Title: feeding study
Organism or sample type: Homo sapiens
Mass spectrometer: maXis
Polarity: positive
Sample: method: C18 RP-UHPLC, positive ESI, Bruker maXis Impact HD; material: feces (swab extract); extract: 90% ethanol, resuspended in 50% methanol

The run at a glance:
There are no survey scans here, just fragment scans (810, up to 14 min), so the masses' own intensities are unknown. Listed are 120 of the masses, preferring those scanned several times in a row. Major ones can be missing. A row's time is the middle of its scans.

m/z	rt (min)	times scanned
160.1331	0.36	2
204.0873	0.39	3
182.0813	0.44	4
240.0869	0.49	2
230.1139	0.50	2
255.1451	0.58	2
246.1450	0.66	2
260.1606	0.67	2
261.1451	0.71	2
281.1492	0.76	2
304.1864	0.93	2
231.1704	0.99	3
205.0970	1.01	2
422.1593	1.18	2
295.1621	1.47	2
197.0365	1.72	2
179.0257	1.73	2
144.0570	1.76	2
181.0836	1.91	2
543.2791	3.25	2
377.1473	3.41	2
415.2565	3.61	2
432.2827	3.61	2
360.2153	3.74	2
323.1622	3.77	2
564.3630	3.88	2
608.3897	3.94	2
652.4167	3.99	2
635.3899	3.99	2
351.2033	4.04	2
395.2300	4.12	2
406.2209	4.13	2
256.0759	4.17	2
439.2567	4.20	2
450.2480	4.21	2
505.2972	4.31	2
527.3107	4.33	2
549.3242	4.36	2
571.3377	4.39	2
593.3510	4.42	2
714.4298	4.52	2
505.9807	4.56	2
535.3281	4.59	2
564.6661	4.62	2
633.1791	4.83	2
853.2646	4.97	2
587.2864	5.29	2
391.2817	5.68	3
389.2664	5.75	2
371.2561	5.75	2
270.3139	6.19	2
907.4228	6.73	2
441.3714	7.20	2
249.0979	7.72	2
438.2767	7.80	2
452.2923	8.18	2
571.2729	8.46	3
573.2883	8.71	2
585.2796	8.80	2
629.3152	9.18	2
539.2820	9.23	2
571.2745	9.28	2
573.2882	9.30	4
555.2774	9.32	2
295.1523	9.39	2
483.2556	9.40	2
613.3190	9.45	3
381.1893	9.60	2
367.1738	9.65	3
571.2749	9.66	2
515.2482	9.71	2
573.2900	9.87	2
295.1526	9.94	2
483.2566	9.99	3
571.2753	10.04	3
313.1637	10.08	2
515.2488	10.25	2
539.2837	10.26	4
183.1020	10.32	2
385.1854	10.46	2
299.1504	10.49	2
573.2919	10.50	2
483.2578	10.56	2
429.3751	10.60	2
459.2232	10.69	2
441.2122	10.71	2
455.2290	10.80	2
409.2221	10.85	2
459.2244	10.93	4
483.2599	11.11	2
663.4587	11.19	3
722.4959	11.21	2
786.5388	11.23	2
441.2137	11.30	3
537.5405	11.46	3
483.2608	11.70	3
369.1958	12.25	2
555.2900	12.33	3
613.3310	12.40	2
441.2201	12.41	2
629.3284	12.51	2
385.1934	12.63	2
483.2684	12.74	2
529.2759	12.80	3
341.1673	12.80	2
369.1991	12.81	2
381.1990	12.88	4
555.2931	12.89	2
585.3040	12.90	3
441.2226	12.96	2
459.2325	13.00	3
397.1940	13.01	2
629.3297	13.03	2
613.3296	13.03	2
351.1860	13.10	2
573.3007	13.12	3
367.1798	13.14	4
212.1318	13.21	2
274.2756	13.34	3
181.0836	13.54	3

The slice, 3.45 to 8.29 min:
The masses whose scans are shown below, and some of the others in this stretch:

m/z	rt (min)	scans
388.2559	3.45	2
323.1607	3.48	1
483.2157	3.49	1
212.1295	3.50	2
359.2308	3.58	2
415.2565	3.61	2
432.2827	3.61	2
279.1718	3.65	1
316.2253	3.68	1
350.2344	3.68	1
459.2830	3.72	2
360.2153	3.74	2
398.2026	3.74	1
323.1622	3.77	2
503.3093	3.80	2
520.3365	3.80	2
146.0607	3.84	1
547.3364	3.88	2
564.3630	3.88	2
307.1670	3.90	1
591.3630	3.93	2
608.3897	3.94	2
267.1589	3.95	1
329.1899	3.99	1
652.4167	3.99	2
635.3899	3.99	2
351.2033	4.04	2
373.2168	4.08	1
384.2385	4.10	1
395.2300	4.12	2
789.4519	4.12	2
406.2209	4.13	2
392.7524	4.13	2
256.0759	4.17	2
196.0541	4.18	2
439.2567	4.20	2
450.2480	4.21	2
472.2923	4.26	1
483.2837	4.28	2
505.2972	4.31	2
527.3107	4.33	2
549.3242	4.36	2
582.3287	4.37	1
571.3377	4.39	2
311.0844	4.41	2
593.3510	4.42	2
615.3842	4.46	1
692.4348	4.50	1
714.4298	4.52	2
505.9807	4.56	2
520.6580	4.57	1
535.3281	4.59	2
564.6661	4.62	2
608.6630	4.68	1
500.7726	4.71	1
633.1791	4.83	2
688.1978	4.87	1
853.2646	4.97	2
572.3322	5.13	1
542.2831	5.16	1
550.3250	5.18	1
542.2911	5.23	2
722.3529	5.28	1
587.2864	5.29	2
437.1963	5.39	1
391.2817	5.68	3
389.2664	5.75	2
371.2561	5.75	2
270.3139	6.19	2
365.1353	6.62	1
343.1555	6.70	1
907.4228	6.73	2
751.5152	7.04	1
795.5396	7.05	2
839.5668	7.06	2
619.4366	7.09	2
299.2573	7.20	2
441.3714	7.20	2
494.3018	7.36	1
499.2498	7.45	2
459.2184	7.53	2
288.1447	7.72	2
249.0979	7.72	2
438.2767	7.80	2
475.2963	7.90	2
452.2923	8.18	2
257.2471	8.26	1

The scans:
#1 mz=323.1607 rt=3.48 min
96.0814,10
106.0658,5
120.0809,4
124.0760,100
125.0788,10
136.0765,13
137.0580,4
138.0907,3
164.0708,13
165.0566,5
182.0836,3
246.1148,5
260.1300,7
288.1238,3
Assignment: The ion is C16H23N2O5+. Estimated probability 0.98.
Fragment ions: 260.1300 C15H18NO3+; 246.1148 C14H16NO3+; 164.0708 C9H10NO2+; 136.0765 C8H10NO+; 124.0760 C7H10NO+; 120.0809 C8H10N+; 106.0658 C7H8N+; 96.0814 C6H10N+

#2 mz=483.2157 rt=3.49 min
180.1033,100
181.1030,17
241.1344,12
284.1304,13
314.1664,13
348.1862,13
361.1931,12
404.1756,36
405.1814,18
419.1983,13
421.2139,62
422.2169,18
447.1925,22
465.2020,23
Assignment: Likely formula C26H30N2O7 ([M+H]+, ion C26H31N2O7+). Estimated probability 0.88.
Fragment ions: 465.2020 C26H29N2O6+; 447.1925 C26H27N2O5+; 421.2139 C25H29N2O4+; 419.1983 C25H27N2O4+; 241.1344 C15H17N2O+; 181.1030 C14H13+; 180.1033 C10H14NO2+

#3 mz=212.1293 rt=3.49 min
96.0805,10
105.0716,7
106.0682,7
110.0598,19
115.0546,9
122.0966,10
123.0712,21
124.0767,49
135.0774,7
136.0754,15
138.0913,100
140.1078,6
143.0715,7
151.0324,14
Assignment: Likely formula C11H17NO3 ([M+H]+, ion C11H18NO3+). Estimated probability 0.84.
Fragment ions: 143.0715 C7H11O3+; 140.1078 C8H14NO+; 138.0913 C8H12NO+; 136.0754 C8H10NO+; 124.0767 C7H10NO+; 122.0966 C8H12N+; 115.0546 C9H7+; 110.0598 C6H8NO+; 105.0716 C8H9+; 96.0805 C6H10N+

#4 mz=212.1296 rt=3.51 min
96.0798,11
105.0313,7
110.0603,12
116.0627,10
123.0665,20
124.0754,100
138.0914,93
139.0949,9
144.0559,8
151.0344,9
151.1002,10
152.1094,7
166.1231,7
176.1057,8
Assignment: Likely formula C11H17NO3 ([M+H]+, ion C11H18NO3+). Estimated probability 0.85.
Fragment ions: 176.1057 C11H14NO+; 166.1231 C10H16NO+; 138.0914 C8H12NO+; 124.0754 C7H10NO+; 110.0603 C6H8NO+; 96.0798 C6H10N+

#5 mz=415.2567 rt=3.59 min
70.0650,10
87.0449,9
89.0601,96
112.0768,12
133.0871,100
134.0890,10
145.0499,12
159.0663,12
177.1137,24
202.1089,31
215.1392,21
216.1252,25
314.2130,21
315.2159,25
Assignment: Likely Nonaethylene glycol, OCCOCCOCCOCCOCCOCCOCCOCCOCCO (C18H38O10, [M+H]+). Estimated probability 0.73. Class: Organooxygen compounds.
Fragment ions: 315.2159 C17H31O5+; 177.1137 C8H17O4+ (piece *CCOCCOCCOCCO); 159.0663 C7H11O4+; 145.0499 C6H9O4+; 133.0871 C6H13O3+ (piece *CCOCCOCCO); 89.0601 C4H9O2+ (piece *CCOCCO); 87.0449 C4H7O2+
Ranked candidates for C18H38O10 [M+H]+: Nonaethylene glycol, OCCOCCOCCOCCOCCOCCOCCOCCOCCO: 73%; something else: 27%

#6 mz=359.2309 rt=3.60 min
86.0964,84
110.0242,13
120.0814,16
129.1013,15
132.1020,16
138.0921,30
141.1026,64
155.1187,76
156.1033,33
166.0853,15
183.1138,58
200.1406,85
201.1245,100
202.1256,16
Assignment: Tentatively Asn-Leu-Ile, CCC(C)C(NC(=O)C(CC(C)C)NC(=O)C(N)CC(N)=O)C(=O)O or a related isomer (C16H30N4O5, [M+H]+). Estimated probability 0.52.
Fragment ions: 201.1245 C9H17N2O3+; 183.1138 C9H15N2O2+; 166.0853 C9H12NO2+; 156.1033 C8H14NO2+; 155.1187 C8H15N2O+; 141.1026 C7H13N2O+; 138.0921 C8H12NO+; 132.1020 C6H14NO2+; 129.1013 C6H13N2O+; 120.0814 C8H10N+; 110.0242 C5H4NO2+; 86.0964 C5H12N+

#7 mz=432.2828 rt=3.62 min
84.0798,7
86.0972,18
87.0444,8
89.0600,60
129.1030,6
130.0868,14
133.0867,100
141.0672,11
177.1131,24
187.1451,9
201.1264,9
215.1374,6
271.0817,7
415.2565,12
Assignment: Comes out with scan 5, and together they fit one molecule, C18H38O10, as [M+H]+ there and [M+NH4]+ here. Likely Nonaethylene glycol, OCCOCCOCCOCCOCCOCCOCCOCCOCCO (C18H38O10, [M+NH4]+). Estimated probability 0.79.
Fragment ions: 415.2565 C18H39O10+; 201.1264 C14H17O+; 177.1131 C8H17O4+ (piece *CCOCCOCCOCCO); 133.0867 C6H13O3+ (piece *CCOCCOCCO); 89.0600 C4H9O2+ (piece *CCOCCO); 87.0444 C4H7O2+
Ranked candidates for C18H38O10 [M+NH4]+: Nonaethylene glycol, OCCOCCOCCOCCOCCOCCOCCOCCOCCO: 79%; something else: 21%

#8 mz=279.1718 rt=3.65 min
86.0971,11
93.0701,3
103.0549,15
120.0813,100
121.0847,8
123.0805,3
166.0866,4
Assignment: Likely formula C15H22N2O3 ([M+H]+, ion C15H23N2O3+). Estimated probability 0.99.
Fragment ions: 166.0866 C9H12NO2+; 120.0813 C8H10N+; 103.0549 C8H7+; 86.0971 C5H12N+
Ranked candidates for C15H22N2O3 [M+H]+: H-Phe-Leu-OH, CC(C)CC(NC(=O)C(N)Cc1ccccc1)C(=O)O: 13%; H-Ile-Phe, CCC(C)C(N)C(=O)NC(Cc1ccccc1)C(=O)O: 4%; Phenylalanylisoleucine, CCC(C)C(NC(=O)C(N)Cc1ccccc1)C(=O)O: 4%; something else: 79%

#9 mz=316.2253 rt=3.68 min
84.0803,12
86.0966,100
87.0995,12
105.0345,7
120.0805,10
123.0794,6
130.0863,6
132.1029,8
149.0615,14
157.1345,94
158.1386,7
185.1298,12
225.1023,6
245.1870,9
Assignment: Likely formula C15H29N3O4 ([M+H]+, ion C15H30N3O4+). Estimated probability 0.94.
Fragment ions: 245.1870 C12H25N2O3+; 185.1298 C9H17N2O2+; 157.1345 C8H17N2O+; 132.1029 C6H14NO2+; 130.0863 C6H12NO2+; 120.0805 C8H10N+; 105.0345 C7H5O+; 86.0966 C5H12N+; 84.0803 C5H10N+
Ranked candidates for C15H29N3O4 [M+H]+: Ala-Ile-Ile, CCC(C)C(NC(=O)C(NC(=O)C(C)N)C(C)CC)C(=O)O: 8%; Ala-Ile-Leu, CCC(C)C(NC(=O)C(C)N)C(=O)NC(CC(C)C)C(=O)O: 6%; Ala-Leu-Ile, CCC(C)C(NC(=O)C(CC(C)C)NC(=O)C(C)N)C(=O)O: 5%; Ala-Leu-Leu, CC(C)CC(NC(=O)C(CC(C)C)NC(=O)C(C)N)C(=O)O: 3%; something else: 78%

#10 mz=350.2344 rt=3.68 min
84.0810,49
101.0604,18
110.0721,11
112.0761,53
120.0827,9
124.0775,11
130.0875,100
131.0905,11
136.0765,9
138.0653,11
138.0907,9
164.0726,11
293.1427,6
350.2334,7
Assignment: Tentative composition C20H32NO4+. Estimated probability 0.71.
Fragment ions: 350.2334 precursor; 138.0907 C8H12NO+; 136.0765 C8H10NO+; 130.0875 C6H12NO2+; 112.0761 C6H10NO+; 101.0604 C5H9O2+; 84.0810 C5H10N+
Ranked candidates for C20H31NO4 [M+H]+: CC1CCCC2(C)CC3OC(=O)C(CN(C)CC4OCCO4)C3C=C12: 15%; C=C1CCCC2(C)CC3OC(=O)C(CN(C)CC4OCCO4)C3CC12: 15%; CC1=C2CC3C(CC2(C)CCC1)OC(=O)C3CN(C)CC1OCCO1: 15%; something else: 55%

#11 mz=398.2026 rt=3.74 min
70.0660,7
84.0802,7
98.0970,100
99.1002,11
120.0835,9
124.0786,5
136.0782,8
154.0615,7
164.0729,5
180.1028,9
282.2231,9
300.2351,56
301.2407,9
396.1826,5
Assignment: Tentative composition C16H32NO10+. The call may need more than this one scan. Estimated probability 0.64.
Fragment ions: 180.1028 C10H14NO2+

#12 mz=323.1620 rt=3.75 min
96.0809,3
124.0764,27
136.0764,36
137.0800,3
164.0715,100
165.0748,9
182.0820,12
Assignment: Tentative composition C16H23N2O5+. Estimated probability 0.51.
Fragment ions: 182.0820 C9H12NO3+; 164.0715 C9H10NO2+; 136.0764 C8H10NO+; 124.0764 C7H10NO+

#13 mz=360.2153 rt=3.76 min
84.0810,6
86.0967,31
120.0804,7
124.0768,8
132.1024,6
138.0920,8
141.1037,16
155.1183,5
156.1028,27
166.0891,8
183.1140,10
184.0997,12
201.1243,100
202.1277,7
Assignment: Likely formula C16H29N3O6 ([M+H]+, ion C16H30N3O6+). A better scan would help confirm this. Estimated probability 0.90.
Fragment ions: 201.1243 C9H17N2O3+; 183.1140 C9H15N2O2+; 156.1028 C8H14NO2+; 155.1183 C8H15N2O+; 141.1037 C7H13N2O+; 138.0920 C8H12NO+; 132.1024 C6H14NO2+; 124.0768 C7H10NO+; 120.0804 C8H10N+; 86.0967 C5H12N+; 84.0810 C5H10N+
Ranked candidates for C16H29N3O6 [M+H]+: Asp-Ile-Ile, CCC(C)C(NC(=O)C(NC(=O)C(N)CC(=O)O)C(C)CC)C(=O)O: 9%; Asp-Leu-Ile, CCC(C)C(NC(=O)C(CC(C)C)NC(=O)C(N)CC(=O)O)C(=O)O: 6%; Asp-Leu-Leu, CC(C)CC(NC(=O)C(CC(C)C)NC(=O)C(N)CC(=O)O)C(=O)O: 6%; Asp-Ile-Leu, CCC(C)C(NC(=O)C(N)CC(=O)O)C(=O)NC(CC(C)C)C(=O)O: 6%; something else: 73%

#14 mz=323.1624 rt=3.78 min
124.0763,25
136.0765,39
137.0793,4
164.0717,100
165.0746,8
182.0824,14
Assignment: Tentative composition C16H23N2O5+. Estimated probability 0.51.
Fragment ions: 182.0824 C9H12NO3+; 164.0717 C9H10NO2+; 136.0765 C8H10NO+; 124.0763 C7H10NO+

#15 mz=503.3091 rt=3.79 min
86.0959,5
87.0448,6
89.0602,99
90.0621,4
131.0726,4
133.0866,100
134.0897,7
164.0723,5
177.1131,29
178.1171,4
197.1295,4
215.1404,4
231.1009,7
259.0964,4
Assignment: [M+H]+ of C22H46O12: undecaethylene glycol, OCCOCCOCCOCCOCCOCCOCCOCCOCCOCCOCCO. Estimated probability 0.93. Class: Organooxygen compounds.
Fragment ions: 259.0964 C15H15O4+; 231.1009 C14H15O3+; 215.1404 C15H19O+; 177.1131 C8H17O4+ (piece *CCOCCOCCOCCO); 133.0866 C6H13O3+ (piece *CCOCCOCCO); 89.0602 C4H9O2+ (piece *CCOCCO); 87.0448 C4H7O2+
Ranked candidates for C22H46O12 [M+H]+: undecaethylene glycol, OCCOCCOCCOCCOCCOCCOCCOCCOCCOCCOCCO: 93%; something else: 7%

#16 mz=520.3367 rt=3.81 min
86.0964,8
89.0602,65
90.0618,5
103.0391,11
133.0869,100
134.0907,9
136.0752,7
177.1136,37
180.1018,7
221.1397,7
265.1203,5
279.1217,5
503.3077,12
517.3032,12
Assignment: Appears at about the same time as scan 15, and together they fit one molecule, C22H46O12, as [M+H]+ there and [M+NH4]+ here. Likely undecaethylene glycol, OCCOCCOCCOCCOCCOCCOCCOCCOCCOCCOCCO (C22H46O12, [M+NH4]+). Estimated probability 0.81.
Fragment ions: 503.3077 C22H47O12+; 279.1217 C15H19O5+; 265.1203 C18H17O2+; 221.1397 C10H21O5+ (piece *CCOCCOCCOCCOCCO); 180.1018 C10H14NO2+; 177.1136 C8H17O4+ (piece *CCOCCOCCOCCO); 133.0869 C6H13O3+ (piece *CCOCCOCCO); 103.0391 C4H7O3+; 89.0602 C4H9O2+ (piece *CCOCCO)
Ranked candidates for C22H46O12 [M+NH4]+: undecaethylene glycol, OCCOCCOCCOCCOCCOCCOCCOCCOCCOCCOCCO: 81%; something else: 19%

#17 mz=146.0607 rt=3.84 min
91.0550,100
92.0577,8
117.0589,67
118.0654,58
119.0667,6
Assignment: The ion is C9H8NO+. Estimated probability 0.91.
Fragment ions: 118.0654 C8H8N+; 91.0550 C7H7+

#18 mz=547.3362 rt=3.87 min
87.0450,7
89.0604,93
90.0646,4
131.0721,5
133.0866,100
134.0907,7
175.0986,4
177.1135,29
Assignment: Likely dodecaethylene glycol, OCCOCCOCCOCCOCCOCCOCCOCCOCCOCCOCCOCCO (C24H50O13, [M+H]+). Estimated probability 0.81.
Fragment ions: 177.1135 C8H17O4+ (piece *CCOCCOCCOCCO); 133.0866 C6H13O3+ (piece *CCOCCOCCO); 89.0604 C4H9O2+ (piece *CCOCCO); 87.0450 C4H7O2+
Ranked candidates for C24H50O13 [M+H]+: dodecaethylene glycol, OCCOCCOCCOCCOCCOCCOCCOCCOCCOCCOCCOCCO: 81%; something else: 19%

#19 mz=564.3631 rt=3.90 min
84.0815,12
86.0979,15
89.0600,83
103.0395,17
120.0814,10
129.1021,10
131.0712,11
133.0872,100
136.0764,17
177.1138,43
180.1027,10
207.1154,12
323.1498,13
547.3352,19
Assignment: Elutes with scan 18, and together they fit one molecule, C24H50O13, as [M+H]+ there and [M+NH4]+ here. That would make the ion C24H54NO13+.
Fragment ions: 547.3352 C24H51O13+; 207.1154 C16H15+; 180.1027 C10H14NO2+; 133.0872 C6H13O3+; 131.0712 C6H11O3+; 103.0395 C4H7O3+; 89.0600 C4H9O2+

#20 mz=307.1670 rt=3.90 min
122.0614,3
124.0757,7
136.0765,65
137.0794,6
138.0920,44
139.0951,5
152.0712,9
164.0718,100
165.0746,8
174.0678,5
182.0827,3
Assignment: The ion is C16H23N2O4+. Estimated probability 0.99.
Fragment ions: 164.0718 C9H10NO2+; 152.0712 C8H10NO2+; 138.0920 C8H12NO+; 136.0765 C8H10NO+; 124.0757 C7H10NO+

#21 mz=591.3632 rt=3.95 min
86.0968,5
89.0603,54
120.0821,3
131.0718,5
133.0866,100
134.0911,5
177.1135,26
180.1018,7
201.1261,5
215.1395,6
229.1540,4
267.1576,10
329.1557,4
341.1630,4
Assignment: Likely HO-PEG13-OH, OCCOCCOCCOCCOCCOCCOCCOCCOCCOCCOCCOCCOCCO (C26H54O14, [M+H]+). A better scan would help confirm this. Estimated probability 0.76.
Fragment ions: 267.1576 C15H23O4+; 201.1261 C14H17O+; 177.1135 C8H17O4+ (piece *CCOCCOCCOCCO); 133.0866 C6H13O3+ (piece *CCOCCOCCO); 131.0718 C6H11O3+; 89.0603 C4H9O2+ (piece *CCOCCO)
Ranked candidates for C26H54O14 [M+H]+: HO-PEG13-OH, OCCOCCOCCOCCOCCOCCOCCOCCOCCOCCOCCOCCOCCO: 76%; something else: 24%

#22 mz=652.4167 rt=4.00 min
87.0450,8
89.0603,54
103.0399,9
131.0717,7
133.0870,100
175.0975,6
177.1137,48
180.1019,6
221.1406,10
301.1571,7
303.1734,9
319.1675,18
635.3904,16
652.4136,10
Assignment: Likely HO-PEG14-OH, OCCOCCOCCOCCOCCOCCOCCOCCOCCOCCOCCOCCOCCOCCO (C28H58O15, [M+NH4]+). Estimated probability 0.83.
Fragment ions: 652.4136 precursor; 635.3904 C28H59O15+; 319.1675 C22H23O2+; 303.1734 C22H23O+; 301.1571 C22H21O+; 180.1019 C10H14NO2+; 177.1137 C8H17O4+ (piece *CCOCCOCCOCCO); 175.0975 C8H15O4+; 133.0870 C6H13O3+ (piece *CCOCCOCCO); 131.0717 C6H11O3+; 103.0399 C4H7O3+; 89.0603 C4H9O2+ (piece *CCOCCO); 87.0450 C4H7O2+
Ranked candidates for C28H58O15 [M+NH4]+: HO-PEG14-OH, OCCOCCOCCOCCOCCOCCOCCOCCOCCOCCOCCOCCOCCOCCO: 83%; something else: 17%

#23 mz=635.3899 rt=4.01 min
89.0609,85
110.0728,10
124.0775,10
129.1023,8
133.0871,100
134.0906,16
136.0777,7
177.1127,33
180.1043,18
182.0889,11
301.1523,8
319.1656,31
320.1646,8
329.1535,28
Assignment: Comes out with scan 22, and together they fit one molecule, C28H58O15, as [M+NH4]+ there and [M+H]+ here. Tentatively HO-PEG14-OH, OCCOCCOCCOCCOCCOCCOCCOCCOCCOCCOCCOCCOCCOCCO (C28H58O15, [M+H]+). Estimated probability 0.67.
Fragment ions: 329.1535 C23H21O2+; 319.1656 C22H23O2+; 301.1523 C11H25O9+; 177.1127 C8H17O4+; 133.0871 C6H13O3+; 89.0609 C4H9O2+
Ranked candidates for C28H58O15 [M+H]+: HO-PEG14-OH, OCCOCCOCCOCCOCCOCCOCCOCCOCCOCCOCCOCCOCCOCCO: 67%; something else: 33%

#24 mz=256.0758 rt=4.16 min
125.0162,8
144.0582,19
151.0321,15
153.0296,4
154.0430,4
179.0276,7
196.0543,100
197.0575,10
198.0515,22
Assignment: Likely formula C12H14ClNO3 ([M+H]+, ion C12H15ClNO3+). Estimated probability 1.00.
Fragment ions: 196.0543 C10H11ClNO+; 179.0276 C10H8ClO+; 151.0321 C9H8Cl+; 144.0582 C7H11ClN+; 125.0162 C7H6Cl+
Ranked candidates for C12H14ClNO3 [M+H]+: 4-acetamido-3-(4-chlorophenyl)butanoic acid, CC(=O)NCC(CC(=O)O)c1ccc(Cl)cc1: 38%; something else: 62%

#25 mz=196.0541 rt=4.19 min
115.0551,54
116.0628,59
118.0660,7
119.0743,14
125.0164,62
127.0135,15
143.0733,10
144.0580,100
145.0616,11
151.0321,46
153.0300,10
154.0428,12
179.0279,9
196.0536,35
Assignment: Probably not a sample metabolite as such: calcium adduct ion, CaC7H12N2O2+. Estimated probability 0.55.

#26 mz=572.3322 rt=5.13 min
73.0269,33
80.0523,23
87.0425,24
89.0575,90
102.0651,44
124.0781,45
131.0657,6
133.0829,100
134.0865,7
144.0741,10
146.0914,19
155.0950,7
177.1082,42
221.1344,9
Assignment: Tentative composition C25H50NO13+. The call may need more than this one scan. Some main peaks are unassigned, so the spectrum may be mixed.

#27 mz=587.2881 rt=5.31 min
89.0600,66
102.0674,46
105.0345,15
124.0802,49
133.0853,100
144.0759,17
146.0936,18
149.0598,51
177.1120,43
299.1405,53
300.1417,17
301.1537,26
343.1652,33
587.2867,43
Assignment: Likely formula C33H38N4O6 ([M+H]+, ion C33H39N4O6+). Estimated probability 0.76. Class: Tetrapyrroles and derivatives.
Fragment ions: 587.2867 precursor; 149.0598 C9H9O2+; 144.0759 C5H10N3O2+; 105.0345 C7H5O+

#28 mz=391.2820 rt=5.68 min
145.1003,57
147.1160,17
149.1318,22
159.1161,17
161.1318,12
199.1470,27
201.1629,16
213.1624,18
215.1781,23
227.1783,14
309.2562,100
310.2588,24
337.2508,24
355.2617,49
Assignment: Likely formula C24H38O4 ([M+H]+, ion C24H39O4+). A better scan would help confirm this. Estimated probability 0.87.
Fragment ions: 355.2617 C24H35O2+; 337.2508 C24H33O+; 309.2562 C23H33+; 227.1783 C17H23+; 215.1781 C16H23+; 213.1624 C16H21+; 201.1629 C15H21+; 199.1470 C15H19+; 161.1318 C12H17+; 159.1161 C12H15+; 149.1318 C11H17+; 147.1160 C11H15+; 145.1003 C11H13+

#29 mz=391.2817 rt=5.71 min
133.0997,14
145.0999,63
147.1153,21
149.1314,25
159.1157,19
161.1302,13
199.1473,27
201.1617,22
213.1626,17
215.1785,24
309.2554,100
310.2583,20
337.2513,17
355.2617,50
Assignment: Likely formula C24H38O4 ([M+H]+, ion C24H39O4+). A better scan would help confirm this. Estimated probability 0.84.
Fragment ions: 355.2617 C24H35O2+; 337.2513 C24H33O+; 309.2554 C23H33+; 215.1785 C16H23+; 213.1626 C16H21+; 201.1617 C15H21+; 199.1473 C15H19+; 159.1157 C12H15+; 149.1314 C11H17+; 147.1153 C11H15+; 145.0999 C11H13+; 133.0997 C10H13+

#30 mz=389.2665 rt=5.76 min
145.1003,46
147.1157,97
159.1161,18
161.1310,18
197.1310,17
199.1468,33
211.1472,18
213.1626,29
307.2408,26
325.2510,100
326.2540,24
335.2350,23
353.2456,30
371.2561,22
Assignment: Tentatively 3,12-Diketocholanic acid, CC(CCC(=O)O)C1CCC2C3CCC4CC(=O)CCC4(C)C3CC(=O)C12C (C24H36O4, [M+H]+). Estimated probability 0.69. Class: Steroids and steroid derivatives.
Fragment ions: 371.2561 C24H35O3+; 353.2456 C24H33O2+; 335.2350 C24H31O+; 325.2510 C23H33O+; 307.2408 C23H31+; 213.1626 C16H21+; 211.1472 C16H19+; 199.1468 C15H19+; 197.1310 C15H17+; 161.1310 C12H17+; 159.1161 C12H15+; 147.1157 C11H15+; 145.1003 C11H13+
Ranked candidates for C24H36O4 [M+H]+: 3,12-Diketocholanic acid, CC(CCC(=O)O)C1CCC2C3CCC4CC(=O)CCC4(C)C3CC(=O)C12C: 69%; 7,12-Dioxo-5beta-cholan-24-oic acid, CC(CCC(=O)O)C1CCC2C3C(=O)CC4CCCCC4(C)C3CC(=O)C12C: 3%; something else: 28%

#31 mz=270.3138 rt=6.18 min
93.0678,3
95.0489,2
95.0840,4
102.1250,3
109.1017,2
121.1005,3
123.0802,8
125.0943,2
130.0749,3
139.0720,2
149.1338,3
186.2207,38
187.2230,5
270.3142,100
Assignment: Tentative composition C18H40N+. Estimated probability 0.66.
Fragment ions: 270.3142 precursor; 186.2207 C12H28N+

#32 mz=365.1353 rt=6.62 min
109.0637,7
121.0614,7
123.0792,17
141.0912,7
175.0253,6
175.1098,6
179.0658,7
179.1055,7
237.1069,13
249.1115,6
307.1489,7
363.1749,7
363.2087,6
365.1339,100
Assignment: Tentatively Di(propylene glycol) dibenzoate, CC(COCC(C)OC(=O)c1ccccc1)OC(=O)c1ccccc1 (C20H22O5, [M+Na]+). Estimated probability 0.55. Class: Benzene and substituted derivatives. This ion alone may not settle the call.
Fragment ions: 365.1339 precursor; 179.0658 C8H12NaO3+; 141.0912 C8H13O2+; 121.0614 C6H10NaO+

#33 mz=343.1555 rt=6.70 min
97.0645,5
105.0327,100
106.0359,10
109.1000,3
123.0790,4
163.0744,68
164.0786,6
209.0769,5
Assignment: Tentatively Di(propylene glycol) dibenzoate, CC(COCC(C)OC(=O)c1ccccc1)OC(=O)c1ccccc1 (C20H22O5, [M+H]+). Estimated probability 0.58.
Fragment ions: 163.0744 C10H11O2+; 105.0327 C7H5O+; 97.0645 C6H9O+
Ranked candidates for C20H22O5 [M+H]+: Di(propylene glycol) dibenzoate, CC(COCC(C)OC(=O)c1ccccc1)OC(=O)c1ccccc1: 58%; 2-(2-benzoyloxypropoxy)propyl benzoate, CC(COC(=O)c1ccccc1)OCC(C)OC(=O)c1ccccc1: 11%; 3-(3-benzoyloxypropoxy)propyl benzoate, O=C(OCCCOCCCOC(=O)c1ccccc1)c1ccccc1: 10%; 2-(1-benzoyloxypropan-2-yloxy)propyl benzoate, CC(COC(=O)c1ccccc1)OC(C)COC(=O)c1ccccc1: 9%; something else: 12%

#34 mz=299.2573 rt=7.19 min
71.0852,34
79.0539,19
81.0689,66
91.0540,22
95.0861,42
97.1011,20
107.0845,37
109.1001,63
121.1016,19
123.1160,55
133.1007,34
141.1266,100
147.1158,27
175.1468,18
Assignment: Tentatively 10-Oxooctadecanoic acid, CCCCCCCCC(=O)CCCCCCCCC(=O)O (C18H34O3, [M+H]+). Estimated probability 0.65.
Fragment ions: 147.1158 C11H15+; 141.1266 C9H17O+; 133.1007 C10H13+; 123.1160 C9H15+; 121.1016 C9H13+; 109.1001 C8H13+; 107.0845 C8H11+; 97.1011 C7H13+; 95.0861 C7H11+; 91.0540 C7H7+; 81.0689 C6H9+; 79.0539 C6H7+; 71.0852 C5H11+
Ranked candidates for C18H34O3 [M+H]+: 10-Oxooctadecanoic acid, CCCCCCCCC(=O)CCCCCCCCC(=O)O: 65%; something else: 35%

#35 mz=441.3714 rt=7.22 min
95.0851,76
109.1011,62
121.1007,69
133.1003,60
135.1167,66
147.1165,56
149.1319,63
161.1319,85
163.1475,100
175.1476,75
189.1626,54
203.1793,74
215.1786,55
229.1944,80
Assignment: The ion is C30H49O2+. Estimated probability 1.00.
Fragment ions: 229.1944 C17H25+; 215.1786 C16H23+; 203.1793 C15H23+; 189.1626 C14H21+; 175.1476 C13H19+; 163.1475 C12H19+; 161.1319 C12H17+; 149.1319 C11H17+; 147.1165 C11H15+; 135.1167 C10H15+; 133.1003 C10H13+; 121.1007 C9H13+; 109.1011 C8H13+; 95.0851 C7H11+

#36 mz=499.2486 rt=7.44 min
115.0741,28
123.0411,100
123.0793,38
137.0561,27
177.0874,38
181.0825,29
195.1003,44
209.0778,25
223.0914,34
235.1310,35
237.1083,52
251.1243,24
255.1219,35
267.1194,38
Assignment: Tentative composition C23H40NaO10+. Estimated probability 0.56.
Fragment ions: 251.1243 C12H20NaO4+; 237.1083 C11H18NaO4+; 223.0914 C10H16NaO4+; 209.0778 C9H14NaO4+; 181.0825 C8H14NaO3+; 177.0874 C9H14NaO2+; 137.0561 C6H10NaO2+; 123.0411 C5H8NaO2+; 115.0741 C6H11O2+

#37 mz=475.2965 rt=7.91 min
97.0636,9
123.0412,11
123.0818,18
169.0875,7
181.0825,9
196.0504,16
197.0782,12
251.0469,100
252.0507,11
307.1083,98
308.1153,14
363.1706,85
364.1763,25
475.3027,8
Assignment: Likely formula C28H43O4P ([M+H]+, ion C28H44O4P+). Estimated probability 0.87.
Fragment ions: 363.1706 C20H28O4P+; 307.1083 C16H20O4P+; 97.0636 C6H9O+
Ranked candidates for C28H43O4P [M+H]+: bis(2,4-ditert-butylphenyl) hydrogen phosphate, CC(C)(C)c1ccc(OP(=O)(O)Oc2ccc(C(C)(C)C)cc2C(C)(C)C)c(C(C)(C)C)c1: 44%; bis(2,6-ditert-butylphenyl) hydrogen phosphate, CC(C)(C)c1cccc(C(C)(C)C)c1OP(=O)(O)Oc1c(C(C)(C)C)cccc1C(C)(C)C: 7%; bis(4-tert-butylphenyl) 2-ethylhexyl phosphate, CCCCC(CC)COP(=O)(Oc1ccc(C(C)(C)C)cc1)Oc1ccc(C(C)(C)C)cc1: 4%; CC(C)(C)CC(C)(C)c1ccc(OP(=O)(O)Oc2ccc(C(C)(C)CC(C)(C)C)cc2)cc1: 3%; something else: 42%

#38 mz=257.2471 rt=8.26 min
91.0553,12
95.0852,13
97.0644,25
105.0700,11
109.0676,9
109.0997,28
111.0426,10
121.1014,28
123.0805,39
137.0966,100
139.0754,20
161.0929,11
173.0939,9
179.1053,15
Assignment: Likely formula C16H32O2 ([M+H]+, ion C16H33O2+).

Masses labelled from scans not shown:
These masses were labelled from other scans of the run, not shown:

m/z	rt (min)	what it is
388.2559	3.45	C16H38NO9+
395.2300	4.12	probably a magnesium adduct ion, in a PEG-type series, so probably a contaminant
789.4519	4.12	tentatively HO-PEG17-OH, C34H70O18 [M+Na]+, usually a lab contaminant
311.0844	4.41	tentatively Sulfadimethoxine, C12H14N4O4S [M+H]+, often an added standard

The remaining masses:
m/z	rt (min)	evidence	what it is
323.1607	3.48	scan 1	C16H23N2O5+
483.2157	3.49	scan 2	probably C26H30N2O7 [M+H]+
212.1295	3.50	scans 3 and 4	probably C11H17NO3 [M+H]+
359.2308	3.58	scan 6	tentatively Asn-Leu-Ile or an isomer, C16H30N4O5 [M+H]+
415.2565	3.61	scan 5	likely Nonaethylene glycol, C18H38O10 [M+H]+, usually a lab contaminant
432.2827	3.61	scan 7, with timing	probably [M+NH4]+ of the molecule that gives 415.2565 (likely Nonaethylene glycol), usually a lab contaminant
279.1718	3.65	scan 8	probably C15H22N2O3 [M+H]+
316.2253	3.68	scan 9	probably C15H29N3O4 [M+H]+
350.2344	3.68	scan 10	tentatively C20H32NO4+
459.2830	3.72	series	probably an ethoxylated polymer, in a series with steps of C2H4O
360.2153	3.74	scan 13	probably C16H29N3O6 [M+H]+
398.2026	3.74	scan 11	tentatively C16H32NO10+
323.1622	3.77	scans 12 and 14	tentatively C16H23N2O5+
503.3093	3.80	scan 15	undecaethylene glycol, C22H46O12 [M+H]+, usually a lab contaminant
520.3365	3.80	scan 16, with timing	probably [M+NH4]+ of the molecule that gives 503.3093 (undecaethylene glycol), usually a lab contaminant
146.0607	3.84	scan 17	C9H8NO+
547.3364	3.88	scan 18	likely dodecaethylene glycol, C24H50O13 [M+H]+, usually a lab contaminant
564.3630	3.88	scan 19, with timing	probably [M+NH4]+ of the molecule that gives 547.3364 (likely dodecaethylene glycol), usually a lab contaminant
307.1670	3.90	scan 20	C16H23N2O4+
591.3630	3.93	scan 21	likely HO-PEG13-OH, C26H54O14 [M+H]+, usually a lab contaminant
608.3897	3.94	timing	probably [M+NH4]+ of the molecule that gives 591.3630 (likely HO-PEG13-OH), usually a lab contaminant
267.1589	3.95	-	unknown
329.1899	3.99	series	probably an ethoxylated polymer, in a series with steps of C2H4O
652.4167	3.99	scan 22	likely HO-PEG14-OH, C28H58O15 [M+NH4]+, usually a lab contaminant
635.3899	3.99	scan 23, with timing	probably [M+H]+ of the molecule that gives 652.4167 (likely HO-PEG14-OH), usually a lab contaminant
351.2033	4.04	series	probably an ethoxylated polymer, in a series with steps of C2H4O
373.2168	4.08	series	probably an ethoxylated polymer, in a series with steps of C2H4O
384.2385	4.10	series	probably an ethoxylated polymer, in a series with steps of C2H4O
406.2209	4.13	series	probably an ethoxylated polymer, in a series with steps of C2H4O
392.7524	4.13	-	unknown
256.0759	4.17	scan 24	probably C12H14ClNO3 [M+H]+
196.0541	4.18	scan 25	probably a calcium adduct ion
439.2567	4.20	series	probably an ethoxylated polymer, in a series with steps of C2H4O
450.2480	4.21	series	probably an ethoxylated polymer, in a series with steps of C2H4O
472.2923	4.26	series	probably an ethoxylated polymer, in a series with steps of C2H4O
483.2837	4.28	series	probably an ethoxylated polymer, in a series with steps of C2H4O
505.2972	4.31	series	probably an ethoxylated polymer, in a series with steps of C2H4O
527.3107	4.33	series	probably an ethoxylated polymer, in a series with steps of C2H4O
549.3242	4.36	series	probably an ethoxylated polymer, in a series with steps of C2H4O
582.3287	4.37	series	probably an ethoxylated polymer, in a series with steps of C2H4O
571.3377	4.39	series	probably an ethoxylated polymer, in a series with steps of C2H4O
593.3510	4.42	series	probably an ethoxylated polymer, in a series with steps of C2H4O
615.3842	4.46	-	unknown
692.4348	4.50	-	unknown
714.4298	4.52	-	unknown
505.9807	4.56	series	probably an ethoxylated polymer, in a series with steps of C2H4O
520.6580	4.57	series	probably an ethoxylated polymer, in a series with steps of C2H4O
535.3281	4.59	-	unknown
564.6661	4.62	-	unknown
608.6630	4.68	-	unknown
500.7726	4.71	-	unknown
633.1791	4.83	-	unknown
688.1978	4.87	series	probably an ethoxylated polymer, in a series with steps of C2H4O
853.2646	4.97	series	probably an ethoxylated polymer, in a series with steps of C2H4O
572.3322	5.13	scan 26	tentatively C25H50NO13+ (the spectrum may be mixed)
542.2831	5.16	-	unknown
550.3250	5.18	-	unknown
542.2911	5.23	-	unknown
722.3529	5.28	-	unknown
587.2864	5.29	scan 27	probably C33H38N4O6 [M+H]+
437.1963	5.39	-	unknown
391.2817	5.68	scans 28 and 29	probably C24H38O4 [M+H]+
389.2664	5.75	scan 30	tentatively 3,12-Diketocholanic acid, C24H36O4 [M+H]+
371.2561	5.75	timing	probably [M+H-H2O]+ of the molecule that gives 389.2664 (tentatively 3,12-Diketocholanic acid)
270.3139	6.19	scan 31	tentatively C18H40N+
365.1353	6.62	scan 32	tentatively Di(propylene glycol) dibenzoate, C20H22O5 [M+Na]+, usually a lab contaminant
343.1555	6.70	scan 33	tentatively Di(propylene glycol) dibenzoate, C20H22O5 [M+H]+, usually a lab contaminant
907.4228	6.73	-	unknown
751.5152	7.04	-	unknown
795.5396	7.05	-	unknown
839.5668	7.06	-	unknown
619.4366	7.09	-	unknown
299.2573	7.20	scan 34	tentatively 10-Oxooctadecanoic acid, C18H34O3 [M+H]+
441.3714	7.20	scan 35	C30H49O2+
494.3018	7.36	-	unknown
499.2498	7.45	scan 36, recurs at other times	tentatively C23H40NaO10+ (perhaps background, or a peak's tail)
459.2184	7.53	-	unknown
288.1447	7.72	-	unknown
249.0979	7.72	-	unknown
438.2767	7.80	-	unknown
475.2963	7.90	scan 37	probably C28H43O4P [M+H]+
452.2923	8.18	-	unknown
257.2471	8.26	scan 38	probably C16H32O2 [M+H]+

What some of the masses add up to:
- At 3.61 min, 2 masses probably come from one molecule, likely Nonaethylene glycol (C18H38O10), usually a lab contaminant: 415.2565 [M+H]+ and 432.2827 [M+NH4]+.
- At 3.80 min, 2 masses probably come from one molecule, undecaethylene glycol (C22H46O12), usually a lab contaminant: 503.3093 [M+H]+ and 520.3365 [M+NH4]+.
- At 3.88 min, 2 masses probably come from one molecule, likely dodecaethylene glycol (C24H50O13), usually a lab contaminant: 547.3364 [M+H]+ and 564.3630 [M+NH4]+.
- At 3.93 min, 2 masses probably come from one molecule, likely HO-PEG13-OH (C26H54O14), usually a lab contaminant: 591.3630 [M+H]+ and 608.3897 [M+NH4]+.
- At 3.99 min, 2 masses probably come from one molecule, likely HO-PEG14-OH (C28H58O15), usually a lab contaminant: 652.4167 [M+NH4]+ and 635.3899 [M+H]+.
- At 5.75 min, 2 masses probably come from one molecule, tentatively 3,12-Diketocholanic acid (C24H36O4): 389.2664 [M+H]+ and 371.2561 [M+H-H2O]+.